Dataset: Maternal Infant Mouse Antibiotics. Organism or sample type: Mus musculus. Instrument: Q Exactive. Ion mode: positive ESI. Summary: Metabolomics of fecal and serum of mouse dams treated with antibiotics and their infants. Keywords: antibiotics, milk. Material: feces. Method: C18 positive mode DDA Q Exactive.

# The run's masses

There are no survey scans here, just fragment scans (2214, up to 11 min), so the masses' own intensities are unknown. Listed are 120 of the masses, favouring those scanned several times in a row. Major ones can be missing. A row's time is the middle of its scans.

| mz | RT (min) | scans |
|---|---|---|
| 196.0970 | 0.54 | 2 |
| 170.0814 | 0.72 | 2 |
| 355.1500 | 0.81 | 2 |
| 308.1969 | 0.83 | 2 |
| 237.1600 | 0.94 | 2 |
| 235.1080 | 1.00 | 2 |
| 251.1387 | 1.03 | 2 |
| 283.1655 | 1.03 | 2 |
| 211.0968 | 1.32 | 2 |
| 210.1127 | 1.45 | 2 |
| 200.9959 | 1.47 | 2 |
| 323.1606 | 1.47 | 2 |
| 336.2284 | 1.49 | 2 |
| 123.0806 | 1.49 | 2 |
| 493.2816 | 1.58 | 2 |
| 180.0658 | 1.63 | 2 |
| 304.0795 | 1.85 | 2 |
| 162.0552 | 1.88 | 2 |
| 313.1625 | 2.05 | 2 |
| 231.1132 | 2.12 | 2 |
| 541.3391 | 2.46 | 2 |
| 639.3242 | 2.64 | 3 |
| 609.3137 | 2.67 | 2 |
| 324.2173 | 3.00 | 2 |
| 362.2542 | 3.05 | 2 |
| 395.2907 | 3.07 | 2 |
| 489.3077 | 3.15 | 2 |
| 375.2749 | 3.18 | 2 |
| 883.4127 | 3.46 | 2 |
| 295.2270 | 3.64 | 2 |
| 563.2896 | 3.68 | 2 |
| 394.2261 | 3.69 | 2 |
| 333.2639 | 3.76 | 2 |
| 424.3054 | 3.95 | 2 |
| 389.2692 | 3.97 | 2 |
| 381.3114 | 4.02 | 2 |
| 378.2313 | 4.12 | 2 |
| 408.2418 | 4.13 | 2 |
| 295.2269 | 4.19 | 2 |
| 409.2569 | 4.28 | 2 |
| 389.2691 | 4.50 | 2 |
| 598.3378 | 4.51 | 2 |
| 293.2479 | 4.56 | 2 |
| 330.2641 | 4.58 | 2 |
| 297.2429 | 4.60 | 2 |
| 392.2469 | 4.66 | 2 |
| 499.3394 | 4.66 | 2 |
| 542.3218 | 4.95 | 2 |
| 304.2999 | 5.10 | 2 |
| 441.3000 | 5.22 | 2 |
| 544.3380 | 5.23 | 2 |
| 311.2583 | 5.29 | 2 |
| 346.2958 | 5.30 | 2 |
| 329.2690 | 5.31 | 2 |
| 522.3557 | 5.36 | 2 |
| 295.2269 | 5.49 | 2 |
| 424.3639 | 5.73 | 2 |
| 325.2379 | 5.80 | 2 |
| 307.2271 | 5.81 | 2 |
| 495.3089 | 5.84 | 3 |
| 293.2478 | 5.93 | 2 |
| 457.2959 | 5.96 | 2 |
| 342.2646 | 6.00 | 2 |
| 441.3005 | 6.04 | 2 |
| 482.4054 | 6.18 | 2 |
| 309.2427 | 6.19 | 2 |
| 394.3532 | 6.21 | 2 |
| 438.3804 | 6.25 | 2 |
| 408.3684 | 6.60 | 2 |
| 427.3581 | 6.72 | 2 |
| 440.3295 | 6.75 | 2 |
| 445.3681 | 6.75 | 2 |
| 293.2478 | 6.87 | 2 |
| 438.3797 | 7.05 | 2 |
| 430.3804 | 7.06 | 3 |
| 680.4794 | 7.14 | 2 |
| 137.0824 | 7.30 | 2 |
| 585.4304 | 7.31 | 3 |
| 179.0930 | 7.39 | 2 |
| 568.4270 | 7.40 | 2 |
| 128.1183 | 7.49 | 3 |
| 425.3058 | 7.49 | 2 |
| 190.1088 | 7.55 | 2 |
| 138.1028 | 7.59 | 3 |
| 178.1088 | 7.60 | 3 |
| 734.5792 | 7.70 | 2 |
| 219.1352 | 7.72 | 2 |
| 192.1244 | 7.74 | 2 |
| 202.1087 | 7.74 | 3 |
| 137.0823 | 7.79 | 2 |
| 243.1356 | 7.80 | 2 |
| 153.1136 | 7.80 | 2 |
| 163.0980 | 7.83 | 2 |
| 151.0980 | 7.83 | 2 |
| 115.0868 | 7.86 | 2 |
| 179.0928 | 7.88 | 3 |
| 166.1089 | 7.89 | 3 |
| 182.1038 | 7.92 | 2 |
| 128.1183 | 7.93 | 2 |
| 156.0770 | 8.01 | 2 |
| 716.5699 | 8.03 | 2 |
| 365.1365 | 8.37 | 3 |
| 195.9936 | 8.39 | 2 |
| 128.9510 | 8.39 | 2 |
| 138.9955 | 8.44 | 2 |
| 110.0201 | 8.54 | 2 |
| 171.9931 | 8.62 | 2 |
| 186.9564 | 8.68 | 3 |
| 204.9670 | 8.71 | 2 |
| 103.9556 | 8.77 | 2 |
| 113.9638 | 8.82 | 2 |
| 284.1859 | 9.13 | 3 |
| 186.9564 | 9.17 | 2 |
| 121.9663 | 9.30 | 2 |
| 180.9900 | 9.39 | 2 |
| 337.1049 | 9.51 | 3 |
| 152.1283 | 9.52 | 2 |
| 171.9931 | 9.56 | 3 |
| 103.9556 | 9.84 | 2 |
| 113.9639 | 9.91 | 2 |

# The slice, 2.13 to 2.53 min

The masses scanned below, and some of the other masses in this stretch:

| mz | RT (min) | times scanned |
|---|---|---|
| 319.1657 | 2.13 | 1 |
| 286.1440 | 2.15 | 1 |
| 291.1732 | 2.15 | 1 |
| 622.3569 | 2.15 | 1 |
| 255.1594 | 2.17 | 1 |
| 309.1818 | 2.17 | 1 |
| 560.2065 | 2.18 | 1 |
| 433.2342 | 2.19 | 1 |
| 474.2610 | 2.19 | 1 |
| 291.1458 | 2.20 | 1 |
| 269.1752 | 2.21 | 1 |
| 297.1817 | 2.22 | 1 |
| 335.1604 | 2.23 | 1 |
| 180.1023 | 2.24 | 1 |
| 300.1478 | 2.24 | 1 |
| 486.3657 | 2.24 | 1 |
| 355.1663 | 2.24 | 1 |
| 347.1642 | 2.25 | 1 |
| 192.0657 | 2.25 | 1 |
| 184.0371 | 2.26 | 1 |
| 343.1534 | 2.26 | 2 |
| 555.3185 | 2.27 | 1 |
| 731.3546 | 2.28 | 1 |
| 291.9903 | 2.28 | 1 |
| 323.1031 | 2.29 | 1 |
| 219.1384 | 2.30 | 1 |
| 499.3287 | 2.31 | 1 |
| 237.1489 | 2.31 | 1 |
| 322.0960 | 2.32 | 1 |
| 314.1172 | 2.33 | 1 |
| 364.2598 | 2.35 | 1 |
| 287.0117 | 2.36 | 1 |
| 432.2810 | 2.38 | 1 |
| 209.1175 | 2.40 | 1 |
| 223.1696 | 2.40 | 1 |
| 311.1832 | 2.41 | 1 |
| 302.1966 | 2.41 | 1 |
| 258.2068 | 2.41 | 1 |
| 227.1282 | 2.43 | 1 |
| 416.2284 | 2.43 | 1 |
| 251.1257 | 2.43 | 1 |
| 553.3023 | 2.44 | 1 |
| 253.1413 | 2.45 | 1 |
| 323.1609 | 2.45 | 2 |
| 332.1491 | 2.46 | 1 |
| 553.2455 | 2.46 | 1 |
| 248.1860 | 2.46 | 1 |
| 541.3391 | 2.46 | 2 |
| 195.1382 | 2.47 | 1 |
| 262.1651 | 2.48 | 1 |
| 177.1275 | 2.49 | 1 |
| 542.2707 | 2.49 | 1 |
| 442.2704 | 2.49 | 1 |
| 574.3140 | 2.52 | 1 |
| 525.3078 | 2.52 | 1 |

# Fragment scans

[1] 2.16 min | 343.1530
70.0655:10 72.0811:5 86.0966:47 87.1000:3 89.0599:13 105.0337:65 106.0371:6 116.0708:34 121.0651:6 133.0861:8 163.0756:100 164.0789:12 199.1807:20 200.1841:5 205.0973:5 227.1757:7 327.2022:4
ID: Small ions: 133.0861 C6H13O3+, 121.0651 C8H9O+, 116.0708 C5H10NO2+, 89.0599 C4H9O2+, 86.0966 C5H12N+, 70.0655 C4H8N+.

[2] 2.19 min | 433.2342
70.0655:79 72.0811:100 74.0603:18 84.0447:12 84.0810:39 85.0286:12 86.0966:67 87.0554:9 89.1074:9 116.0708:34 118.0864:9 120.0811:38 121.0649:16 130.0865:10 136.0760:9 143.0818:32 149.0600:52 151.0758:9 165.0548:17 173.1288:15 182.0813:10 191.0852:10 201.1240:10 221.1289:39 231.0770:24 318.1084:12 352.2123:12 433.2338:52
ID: Ion formula C23H33N2O6+; adduct and structure open. This scan alone may not settle the call.
Peaks:
  70.0655 = C4H8N+
  72.0811 = C4H10N+
  74.0603 = C3H8NO+
  84.0447 = C4H6NO+
  84.0810 = C5H10N+
  85.0286 = C4H5O2+
  86.0966 = C5H12N+
  87.0554 = C3H7N2O+
  89.1074 = C4H13N2+
  116.0708 = C5H10NO2+
  118.0864 = C5H12NO2+
  120.0811 = C8H10N+
  121.0649 = C8H9O+
  130.0865 = C6H12NO2+
  136.0760 = C8H10NO+
  143.0818 = C6H11N2O2+
  149.0600 = C9H9O2+
  151.0758 = C9H11O2+
  165.0548 = C9H9O3+
  173.1288 = C8H17N2O2+
  182.0813 = C9H12NO3+
  191.0852 = C15H11+
  201.1240 = C9H17N2O3+
  221.1289 = C12H17N2O2+
  231.0770 = C12H11N2O3+
  352.2123 = C19H30NO5+ (loss of C4H3NO)
  433.2338 = C23H33N2O6+ precursor

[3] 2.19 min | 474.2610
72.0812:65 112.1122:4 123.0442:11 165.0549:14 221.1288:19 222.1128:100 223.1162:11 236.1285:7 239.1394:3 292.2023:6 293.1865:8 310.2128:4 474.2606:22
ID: Likely Di-dihydrocaffeoyl spermidine, O=C(CCc1ccc(O)c(O)c1)NCCCCNCCCNC(=O)CCc1ccc(O)c(O)c1 (C25H35N3O6, [M+H]+).
Possible structures for C25H35N3O6 [M+H]+ (probability):
  Di-dihydrocaffeoyl spermidine, O=C(CCc1ccc(O)c(O)c1)NCCCCNCCCNC(=O)CCc1ccc(O)c(O)c1, p=0.79
  NCCCCN(CCCNC(=O)CCc1ccc(O)c(O)c1)C(=O)CCc1ccc(O)c(O)c1, p=0.06
  NCCCNCCCCN(C(=O)CCc1ccc(O)c(O)c1)C(=O)CCc1ccc(O)c(O)c1, p=0.03
  NCCCN(CCCCNC(=O)CCc1ccc(O)c(O)c1)C(=O)CCc1ccc(O)c(O)c1, p=0.03
  not listed, p=0.09
Peaks:
  72.0812 = C4H10N+
  112.1122 = C7H14N+
  123.0442 = C7H7O2+ (*Cc1ccc(O)c(O)c1)
  165.0549 = C9H9O3+ (*C(=O)CCc1ccc(O)c(O)c1)
  221.1288 = C12H17N2O2+
  222.1128 = C12H16NO3+ (*CCCNC(=O)CCc1ccc(O)c(O)c1)
  236.1285 = C13H18NO3+ (*CCCCNC(=O)CCc1ccc(O)c(O)c1)
  292.2023 = C16H26N3O2+ (loss of C9H10O4)
  293.1865 = C16H25N2O3+ (loss of C9H11NO3)
  310.2128 = C16H28N3O3+ (loss of C9H8O3)
  474.2606 = C25H36N3O6+ precursor

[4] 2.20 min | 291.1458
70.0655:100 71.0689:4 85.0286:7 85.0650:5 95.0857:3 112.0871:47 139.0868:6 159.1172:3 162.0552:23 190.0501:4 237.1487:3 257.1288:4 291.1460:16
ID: Candidate ion formulas, none certain: C14H19N4O3+, score 0.26. Small ions: 139.0868 C7H11N2O+, 112.0871 C5H10N3+, 85.0286 C4H5O2+, 70.0655 C4H8N+.

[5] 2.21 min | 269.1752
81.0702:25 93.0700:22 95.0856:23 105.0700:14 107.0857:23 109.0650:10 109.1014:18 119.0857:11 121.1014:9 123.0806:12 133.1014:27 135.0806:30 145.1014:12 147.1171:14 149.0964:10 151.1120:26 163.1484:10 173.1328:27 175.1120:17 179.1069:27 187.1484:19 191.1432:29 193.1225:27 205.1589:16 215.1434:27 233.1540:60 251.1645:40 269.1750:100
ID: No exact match. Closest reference: Dihydroartemisinin, CC1CCC2C(C)C(O)OC3OC4(C)CCC1C32OO4 ([M+H-H2O]+ 267.1591), shifted by +2.0157 (+H2). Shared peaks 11, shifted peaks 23. That gives C15H25O4+. The scaffold is a hypothesis.
Peaks:
  81.0702 = C6H9+ (loss of C9H16O4)
  93.0700 = C7H9+ (loss of C8H16O4)
  95.0856 = C7H11+ (loss of C8H14O4)
  105.0700 = C8H9+ (loss of C7H16O4)
  107.0857 = C8H11+ (loss of C7H14O4)
  109.0650 = C7H9O+ (loss of C8H16O3)
  109.1014 = C8H13+ (loss of C7H12O4)
  119.0857 = C9H11+ (loss of C6H14O4)
  123.0806 = C8H11O+ (loss of C7H14O3)
  133.1014 = C10H13+ (loss of C5H12O4)
  135.0806 = C9H11O+ (loss of C6H14O3)
  145.1014 = C11H13+
  147.1171 = C11H15+ (loss of C4H10O4)
  149.0964 = C10H13O+ (loss of C5H12O3)
  151.1120 = C10H15O+ (loss of C5H10O3)
  163.1484 = C12H19+ (loss of C3H6O4)
  173.1328 = C13H17+
  175.1120 = C12H15O+
  187.1484 = C14H19+
  191.1432 = C13H19O+ (loss of C2H6O3)
  193.1225 = C12H17O2+ (loss of C3H8O2)
  205.1589 = C14H21O+ (loss of CH2O2 + H2O)
  215.1434 = C15H19O+ (loss of 3 H2O)
  233.1540 = C15H21O2+ (loss of 2 H2O)
  251.1645 = C15H23O3+ (loss of H2O)
  269.1750 = C15H25O4+ precursor

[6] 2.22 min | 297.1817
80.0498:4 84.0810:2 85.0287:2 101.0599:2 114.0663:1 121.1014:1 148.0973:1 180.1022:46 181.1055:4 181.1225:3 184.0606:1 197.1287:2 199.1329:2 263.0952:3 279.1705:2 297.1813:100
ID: Candidate ion formulas, none certain: C15H25N2O4+, score 0.78. If right, neutral C15H24N2O4, [M+H]+. If C15H25N2O4+: fragments: 181.1225 C11H17O2+, 180.1022 C10H14NO2+, 101.0599 C5H9O2+, 80.0498 C5H6N+.

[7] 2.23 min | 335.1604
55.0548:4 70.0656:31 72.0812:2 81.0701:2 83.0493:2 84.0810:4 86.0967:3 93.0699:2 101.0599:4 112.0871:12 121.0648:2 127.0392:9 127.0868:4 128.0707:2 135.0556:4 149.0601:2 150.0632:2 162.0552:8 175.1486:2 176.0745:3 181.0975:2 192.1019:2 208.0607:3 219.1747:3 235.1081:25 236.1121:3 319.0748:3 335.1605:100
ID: Best ion formula, uncertain: C17H23N2O5+. This spectrum alone may not be enough to confirm it.
Peaks:
  55.0548 = C4H7+
  70.0656 = C4H8N+
  72.0812 = C4H10N+
  81.0701 = C6H9+
  83.0493 = C5H7O+
  84.0810 = C5H10N+
  86.0967 = C5H12N+
  93.0699 = C7H9+
  101.0599 = C5H9O2+
  121.0648 = C8H9O+
  127.0392 = C6H7O3+
  127.0868 = C6H11N2O+
  128.0707 = C6H10NO2+
  135.0556 = C7H7N2O+
  149.0601 = C9H9O2+ (loss of C8H14N2O3)
  162.0552 = C9H8NO2+ (loss of C8H15NO3)
  175.1486 = C13H19+ (loss of C4H4N2O5)
  181.0975 = C9H13N2O2+ (loss of C8H10O3)
  192.1019 = C11H14NO2+ (loss of C6H9NO3)
  208.0607 = C10H10NO4+ (loss of C7H13NO)
  219.1747 = C15H23O+ (loss of C2N2O4)
  235.1081 = C12H15N2O3+ (loss of C5H8O2)
  335.1605 = C17H23N2O5+ precursor

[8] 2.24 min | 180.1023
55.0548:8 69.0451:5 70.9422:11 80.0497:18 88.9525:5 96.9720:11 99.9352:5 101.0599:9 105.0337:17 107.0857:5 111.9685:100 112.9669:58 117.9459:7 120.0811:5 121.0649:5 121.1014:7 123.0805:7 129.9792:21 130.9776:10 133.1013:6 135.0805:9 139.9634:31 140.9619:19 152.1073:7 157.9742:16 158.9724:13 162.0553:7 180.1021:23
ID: C10H14NO2+; most likely C10H13NO2 as [M+H]+. No structure assigned. Much of the strong signal is not assigned to this ion.

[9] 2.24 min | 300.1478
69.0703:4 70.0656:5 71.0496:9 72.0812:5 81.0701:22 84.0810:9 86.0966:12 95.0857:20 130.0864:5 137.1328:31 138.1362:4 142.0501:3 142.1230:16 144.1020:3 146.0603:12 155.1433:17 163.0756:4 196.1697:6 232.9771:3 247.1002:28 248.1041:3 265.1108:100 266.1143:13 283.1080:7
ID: Best ion formula, uncertain: C11H26NO6S+. This scan alone may not settle the call.
Peaks:
  71.0496 = C4H7O+
  81.0701 = C6H9+
  95.0857 = C7H11+
  137.1328 = C10H17+
  155.1433 = C10H19O+
  163.0756 = C10H11O2+
  247.1002 = C11H19O4S+ (loss of 2 H2O + NH3)
  265.1108 = C11H21O5S+ (loss of H2O + NH3)

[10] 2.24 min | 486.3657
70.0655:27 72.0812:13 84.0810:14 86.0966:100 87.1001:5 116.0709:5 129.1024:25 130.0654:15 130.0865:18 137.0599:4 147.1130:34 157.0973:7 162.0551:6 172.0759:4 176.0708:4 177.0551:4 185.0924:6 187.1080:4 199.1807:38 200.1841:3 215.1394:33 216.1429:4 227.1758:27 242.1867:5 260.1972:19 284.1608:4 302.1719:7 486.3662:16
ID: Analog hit: isoleucylisoleucyllysine | CCC(C)C(N)C(=O)NC(C(=O)NC(CCCCN)C(=O)O)C(C)CC | [M+H]+ | delta +113.0841 | +C6H11NO. 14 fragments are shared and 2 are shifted. So [M+H]+ of C24H47N5O5. The formula is firmer than the structure.
Peaks:
  70.0655 = C4H8N+
  72.0812 = C4H10N+
  84.0810 = C5H10N+
  86.0966 = C5H12N+
  116.0709 = C5H10NO2+
  129.1024 = C6H13N2O+
  130.0865 = C6H12NO2+
  147.1130 = C6H15N2O2+
  199.1807 = C11H23N2O+
  215.1394 = C10H19N2O3+
  227.1758 = C12H23N2O2+
  242.1867 = C12H24N3O2+
  260.1972 = C12H26N3O3+
  486.3662 = C24H48N5O5+ precursor

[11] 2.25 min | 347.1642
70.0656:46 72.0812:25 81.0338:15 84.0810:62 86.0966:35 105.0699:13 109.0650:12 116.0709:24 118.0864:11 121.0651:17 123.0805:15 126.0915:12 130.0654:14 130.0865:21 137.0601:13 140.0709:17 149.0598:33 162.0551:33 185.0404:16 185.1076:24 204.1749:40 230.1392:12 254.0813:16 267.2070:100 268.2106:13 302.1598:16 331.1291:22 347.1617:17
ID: Candidate ion formulas, none certain: C15H27N2O5S+, score 0.26. Precursor loses SO3 to 267.2070. Small ions: 140.0709 C7H10NO2+, 137.0601 C8H9O2+, 130.0865 C6H12NO2+, 130.0654 C9H8N+, 126.0915 C7H12NO+, 123.0805 C8H11O+, 121.0651 C8H9O+, 118.0864 C5H12NO2+, 116.0709 C5H10NO2+, 109.0650 C7H9O+, 105.0699 C8H9+, 86.0966 C5H12N+, 84.0810 C5H10N+, 81.0338 C5H5O+, 72.0812 C4H10N+, 70.0656 C4H8N+.

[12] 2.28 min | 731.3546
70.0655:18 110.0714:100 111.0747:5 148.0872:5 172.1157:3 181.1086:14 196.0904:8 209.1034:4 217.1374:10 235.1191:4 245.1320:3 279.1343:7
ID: Ion formula C34H51N8O8S+; adduct and structure open.
Peaks:
  70.0655 = C4H8N+
  110.0714 = C5H8N3+
  148.0872 = C8H10N3+
  181.1086 = C8H13N4O+
  196.0904 = C9H14N3S+
  209.1034 = C9H13N4O2+
  217.1374 = C10H21N2OS+

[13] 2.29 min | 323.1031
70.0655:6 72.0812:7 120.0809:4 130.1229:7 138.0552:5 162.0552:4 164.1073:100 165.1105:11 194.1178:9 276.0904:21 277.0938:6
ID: C18H15N2O4+ fits the precursor's mass; [M+H]+ of C18H14N2O4. Structure not assigned.
Peaks:
  70.0655 = C4H8N+
  138.0552 = C7H8NO2+ (loss of C11H7NO2)
  162.0552 = C9H8NO2+ (loss of C9H7NO2)
  276.0904 = C17H12N2O2+•

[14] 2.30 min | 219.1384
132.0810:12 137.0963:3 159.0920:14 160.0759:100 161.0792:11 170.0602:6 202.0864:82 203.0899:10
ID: Best ion formula, uncertain: C14H19O2+. Another ion of the same compound would help confirm this. Much of the strong signal is not assigned to this ion.

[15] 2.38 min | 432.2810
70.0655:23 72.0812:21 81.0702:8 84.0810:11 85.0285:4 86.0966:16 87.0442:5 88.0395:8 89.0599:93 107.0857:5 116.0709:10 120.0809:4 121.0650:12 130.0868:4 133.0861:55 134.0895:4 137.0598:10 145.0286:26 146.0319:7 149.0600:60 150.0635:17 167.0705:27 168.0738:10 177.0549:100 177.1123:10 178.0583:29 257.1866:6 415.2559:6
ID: Ion formula C18H42NO10+; adduct and structure open.
Peaks:
  81.0702 = C6H9+
  85.0285 = C4H5O2+
  87.0442 = C4H7O2+
  89.0599 = C4H9O2+
  107.0857 = C8H11+
  121.0650 = C8H9O+
  133.0861 = C6H13O3+
  137.0598 = C8H9O2+
  145.0286 = C9H5O2+
  149.0600 = C9H9O2+
  167.0705 = C9H11O3+
  177.0549 = C10H9O3+
  177.1123 = C8H17O4+

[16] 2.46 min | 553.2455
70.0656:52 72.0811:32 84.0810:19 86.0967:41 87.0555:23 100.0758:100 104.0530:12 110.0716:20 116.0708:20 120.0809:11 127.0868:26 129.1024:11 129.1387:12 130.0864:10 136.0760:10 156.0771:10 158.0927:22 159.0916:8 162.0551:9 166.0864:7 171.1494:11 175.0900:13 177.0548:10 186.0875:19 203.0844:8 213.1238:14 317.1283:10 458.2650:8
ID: Small ions: 171.1494 C9H19N2O+, 166.0864 C9H12NO2+, 159.0916 C10H11N2+, 158.0927 C6H12N3O2+, 156.0771 C6H10N3O2+, 136.0760 C8H10NO+, 130.0864 C6H12NO2+, 129.1387 C7H17N2+, 129.1024 C6H13N2O+, 127.0868 C6H11N2O+, 120.0809 C8H10N+, 116.0708 C5H10NO2+, 110.0716 C5H8N3+, 100.0758 C5H10NO+, 87.0555 C3H7N2O+, 86.0967 C5H12N+, 84.0810 C5H10N+, 72.0811 C4H10N+, 70.0656 C4H8N+.

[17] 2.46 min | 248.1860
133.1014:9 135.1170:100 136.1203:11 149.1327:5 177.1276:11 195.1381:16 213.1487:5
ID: C12H26NO4+; most likely C12H22O4 as [M+NH4]+. No structure assigned.
Peaks:
  133.1014 = C10H13+
  135.1170 = C10H15+
  149.1327 = C11H17+
  177.1276 = C12H17O+
  195.1381 = C12H19O2+ (loss of 2 H2O + NH3)
  213.1487 = C12H21O3+ (loss of H2O + NH3)

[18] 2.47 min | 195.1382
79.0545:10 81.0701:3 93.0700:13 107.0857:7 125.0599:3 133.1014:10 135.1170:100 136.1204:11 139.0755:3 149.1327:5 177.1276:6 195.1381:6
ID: Comes out with scan 17, and together they fit one molecule, C12H22O4, as [M+NH4]+ there and [M+H-2H2O]+ here. That would make the ion C12H19O2+.
Peaks:
  79.0545 = C6H7+ (loss of C6H12O2)
  93.0700 = C7H9+ (loss of C5H10O2)
  107.0857 = C8H11+ (loss of C4H8O2)
  133.1014 = C10H13+ (loss of C2H6O2)
  135.1170 = C10H15+ (loss of C2H4O2)
  149.1327 = C11H17+ (loss of CH2O2)
  177.1276 = C12H17O+ (loss of H2O)
  195.1381 = C12H19O2+ precursor

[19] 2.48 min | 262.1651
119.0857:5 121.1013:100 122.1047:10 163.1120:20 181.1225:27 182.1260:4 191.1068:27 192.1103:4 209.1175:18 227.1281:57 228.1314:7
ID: C12H24NO5+; most likely C12H20O5 as [M+NH4]+. No structure assigned.
Peaks:
  119.0857 = C9H11+
  163.1120 = C11H15O+
  181.1225 = C11H17O2+
  191.1068 = C12H15O2+
  209.1175 = C12H17O3+ (loss of 2 H2O + NH3)
  227.1281 = C12H19O4+ (loss of H2O + NH3)

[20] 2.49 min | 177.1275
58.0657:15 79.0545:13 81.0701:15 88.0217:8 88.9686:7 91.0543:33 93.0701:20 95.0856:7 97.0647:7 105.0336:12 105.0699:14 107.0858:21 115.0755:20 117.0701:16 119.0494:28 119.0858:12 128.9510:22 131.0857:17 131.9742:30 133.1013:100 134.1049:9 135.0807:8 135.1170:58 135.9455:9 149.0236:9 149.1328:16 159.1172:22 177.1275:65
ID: Ion formula C12H17O+; adduct and structure open.
Peaks:
  79.0545 = C6H7+ (loss of C6H10O)
  81.0701 = C6H9+ (loss of C6H8O)
  91.0543 = C7H7+ (loss of C5H10O)
  93.0701 = C7H9+ (loss of C5H8O)
  95.0856 = C7H11+ (loss of C5H6O)
  97.0647 = C6H9O+ (loss of C6H8)
  105.0336 = C7H5O+ (loss of C5H12)
  105.0699 = C8H9+ (loss of C4H8O)
  107.0858 = C8H11+ (loss of C4H6O)
  117.0701 = C9H9+ (loss of C3H8O)
  119.0494 = C8H7O+ (loss of C4H10)
  119.0858 = C9H11+ (loss of C3H6O)
  131.0857 = C10H11+ (loss of C2H6O)
  133.1013 = C10H13+ (loss of C2H4O)
  135.0807 = C9H11O+ (loss of C3H6)
  135.1170 = C10H15+ (loss of C2H2O)
  149.1328 = C11H17+ (loss of CO)
  159.1172 = C12H15+ (loss of H2O)
  177.1275 = C12H17O+ precursor

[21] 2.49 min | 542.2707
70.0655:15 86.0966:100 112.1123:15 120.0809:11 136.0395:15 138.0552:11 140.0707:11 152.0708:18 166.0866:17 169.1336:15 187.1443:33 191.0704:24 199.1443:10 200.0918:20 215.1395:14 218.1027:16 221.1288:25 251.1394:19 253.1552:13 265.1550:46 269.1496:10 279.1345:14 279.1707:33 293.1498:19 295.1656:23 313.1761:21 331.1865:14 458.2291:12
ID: C25H40N3O10+; most likely C25H39N3O10 as [M+H]+. No structure assigned.
Possible structures for C25H39N3O10 [M+H]+ (probability):
  CC(C)CC(NC(=O)C(NCC(=O)C(O)C(O)C(O)CO)C(C)O)C(=O)NC(Cc1ccccc1)C(=O)O (in silico), p=0.16
  CCC(C)C(NC(=O)C(NCC(=O)C(O)C(O)C(O)CO)C(C)O)C(=O)NC(Cc1ccccc1)C(=O)O (in silico), p=0.03
  not listed, p=0.81
Peaks:
  70.0655 = C4H8N+
  86.0966 = C5H12N+
  112.1123 = C7H14N+
  120.0809 = C8H10N+
  136.0395 = C7H6NO2+
  138.0552 = C7H8NO2+
  140.0707 = C7H10NO2+
  152.0708 = C8H10NO2+
  166.0866 = C9H12NO2+
  169.1336 = C9H17N2O+
  187.1443 = C9H19N2O2+
  191.0704 = C11H11O3+
  199.1443 = C10H19N2O2+
  200.0918 = C9H14NO4+
  215.1395 = C10H19N2O3+
  218.1027 = C9H16NO5+
  221.1288 = C12H17N2O2+
  251.1394 = C13H19N2O3+
  253.1552 = C13H21N2O3+
  265.1550 = C14H21N2O3+
  269.1496 = C13H21N2O4+
  279.1345 = C14H19N2O4+
  279.1707 = C15H23N2O3+
  293.1498 = C15H21N2O4+
  295.1656 = C15H23N2O4+
  313.1761 = C15H25N2O5+
  331.1865 = C15H27N2O6+
  458.2291 = C24H32N3O6+

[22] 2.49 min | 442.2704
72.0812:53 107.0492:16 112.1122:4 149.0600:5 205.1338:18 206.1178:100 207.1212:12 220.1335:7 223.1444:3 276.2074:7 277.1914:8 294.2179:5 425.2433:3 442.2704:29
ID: Ion formula C25H36N3O4+; adduct and structure open.
Peaks:
  72.0812 = C4H10N+
  107.0492 = C7H7O+
  149.0600 = C9H9O2+
  205.1338 = C12H17N2O+
  206.1178 = C12H16NO2+
  220.1335 = C13H18NO2+
  276.2074 = C16H26N3O+ (loss of C9H10O3)
  277.1914 = C16H25N2O2+ (loss of C9H11NO2)
  294.2179 = C16H28N3O2+ (loss of C9H8O2)
  442.2704 = C25H36N3O4+ precursor

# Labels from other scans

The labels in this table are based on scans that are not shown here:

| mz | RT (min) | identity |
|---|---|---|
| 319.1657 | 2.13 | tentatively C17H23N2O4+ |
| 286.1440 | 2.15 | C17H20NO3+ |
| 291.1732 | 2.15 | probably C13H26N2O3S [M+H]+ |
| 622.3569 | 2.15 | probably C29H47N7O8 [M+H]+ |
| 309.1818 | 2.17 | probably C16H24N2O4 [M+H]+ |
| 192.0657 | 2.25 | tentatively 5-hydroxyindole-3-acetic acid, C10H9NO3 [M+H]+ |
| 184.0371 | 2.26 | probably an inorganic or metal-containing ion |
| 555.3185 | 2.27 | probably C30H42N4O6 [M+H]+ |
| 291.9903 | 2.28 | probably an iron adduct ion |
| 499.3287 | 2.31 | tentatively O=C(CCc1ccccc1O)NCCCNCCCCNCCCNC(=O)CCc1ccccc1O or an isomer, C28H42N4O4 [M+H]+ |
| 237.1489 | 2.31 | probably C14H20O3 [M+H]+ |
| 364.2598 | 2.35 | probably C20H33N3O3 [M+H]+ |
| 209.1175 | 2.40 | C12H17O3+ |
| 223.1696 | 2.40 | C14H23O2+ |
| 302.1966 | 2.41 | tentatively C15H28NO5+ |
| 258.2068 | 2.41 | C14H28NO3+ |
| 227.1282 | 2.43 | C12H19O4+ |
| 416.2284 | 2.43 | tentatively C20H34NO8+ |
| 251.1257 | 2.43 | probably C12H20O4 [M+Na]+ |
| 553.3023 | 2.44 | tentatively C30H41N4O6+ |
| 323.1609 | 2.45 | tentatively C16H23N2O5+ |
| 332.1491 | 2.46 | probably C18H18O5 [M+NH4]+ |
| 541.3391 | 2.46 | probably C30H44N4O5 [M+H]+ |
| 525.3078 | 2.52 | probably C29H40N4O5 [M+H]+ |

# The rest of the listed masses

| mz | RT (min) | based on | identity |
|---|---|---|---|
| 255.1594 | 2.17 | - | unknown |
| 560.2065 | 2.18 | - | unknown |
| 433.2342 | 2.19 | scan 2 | probably C23H33N2O6+ |
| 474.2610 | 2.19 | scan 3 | likely Di-dihydrocaffeoyl spermidine, C25H35N3O6 [M+H]+ |
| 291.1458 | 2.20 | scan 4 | unknown |
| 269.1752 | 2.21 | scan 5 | C15H25O4+ |
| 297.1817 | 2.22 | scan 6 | unknown |
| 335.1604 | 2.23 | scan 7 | tentatively C17H23N2O5+ |
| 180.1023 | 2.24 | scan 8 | probably C10H13NO2 [M+H]+ (the spectrum may be mixed) |
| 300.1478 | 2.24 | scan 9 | tentatively C11H26NO6S+ |
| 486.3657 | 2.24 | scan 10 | probably C24H47N5O5 [M+H]+ |
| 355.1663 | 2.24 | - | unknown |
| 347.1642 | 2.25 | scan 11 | unknown |
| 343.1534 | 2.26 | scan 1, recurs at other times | unknown (perhaps background, or a peak's tail) |
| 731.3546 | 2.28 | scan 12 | C34H51N8O8S+ |
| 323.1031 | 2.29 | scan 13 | probably C18H14N2O4 [M+H]+ |
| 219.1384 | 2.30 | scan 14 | tentatively C14H19O2+ (the spectrum may be mixed) |
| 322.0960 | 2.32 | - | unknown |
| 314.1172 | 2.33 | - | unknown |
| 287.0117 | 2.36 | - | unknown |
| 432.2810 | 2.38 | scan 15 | C18H42NO10+ |
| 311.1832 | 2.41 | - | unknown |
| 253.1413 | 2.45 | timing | probably [M+Na]+ of the molecule that gives 248.1860 (C12H22O4) |
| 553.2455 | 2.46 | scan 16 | unknown |
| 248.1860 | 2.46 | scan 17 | probably C12H22O4 [M+NH4]+ |
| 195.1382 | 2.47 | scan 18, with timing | probably [M+H-2H2O]+ of the molecule that gives 248.1860 (C12H22O4) |
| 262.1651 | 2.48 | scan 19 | probably C12H20O5 [M+NH4]+ |
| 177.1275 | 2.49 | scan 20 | C12H17O+ |
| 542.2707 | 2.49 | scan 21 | probably C25H39N3O10 [M+H]+ |
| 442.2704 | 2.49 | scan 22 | C25H36N3O4+ |
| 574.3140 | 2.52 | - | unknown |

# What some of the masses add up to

- At 2.46 min, 3 masses probably come from one molecule, C12H22O4: 248.1860 [M+NH4]+, 253.1413 [M+Na]+ and 195.1382 [M+H-2H2O]+.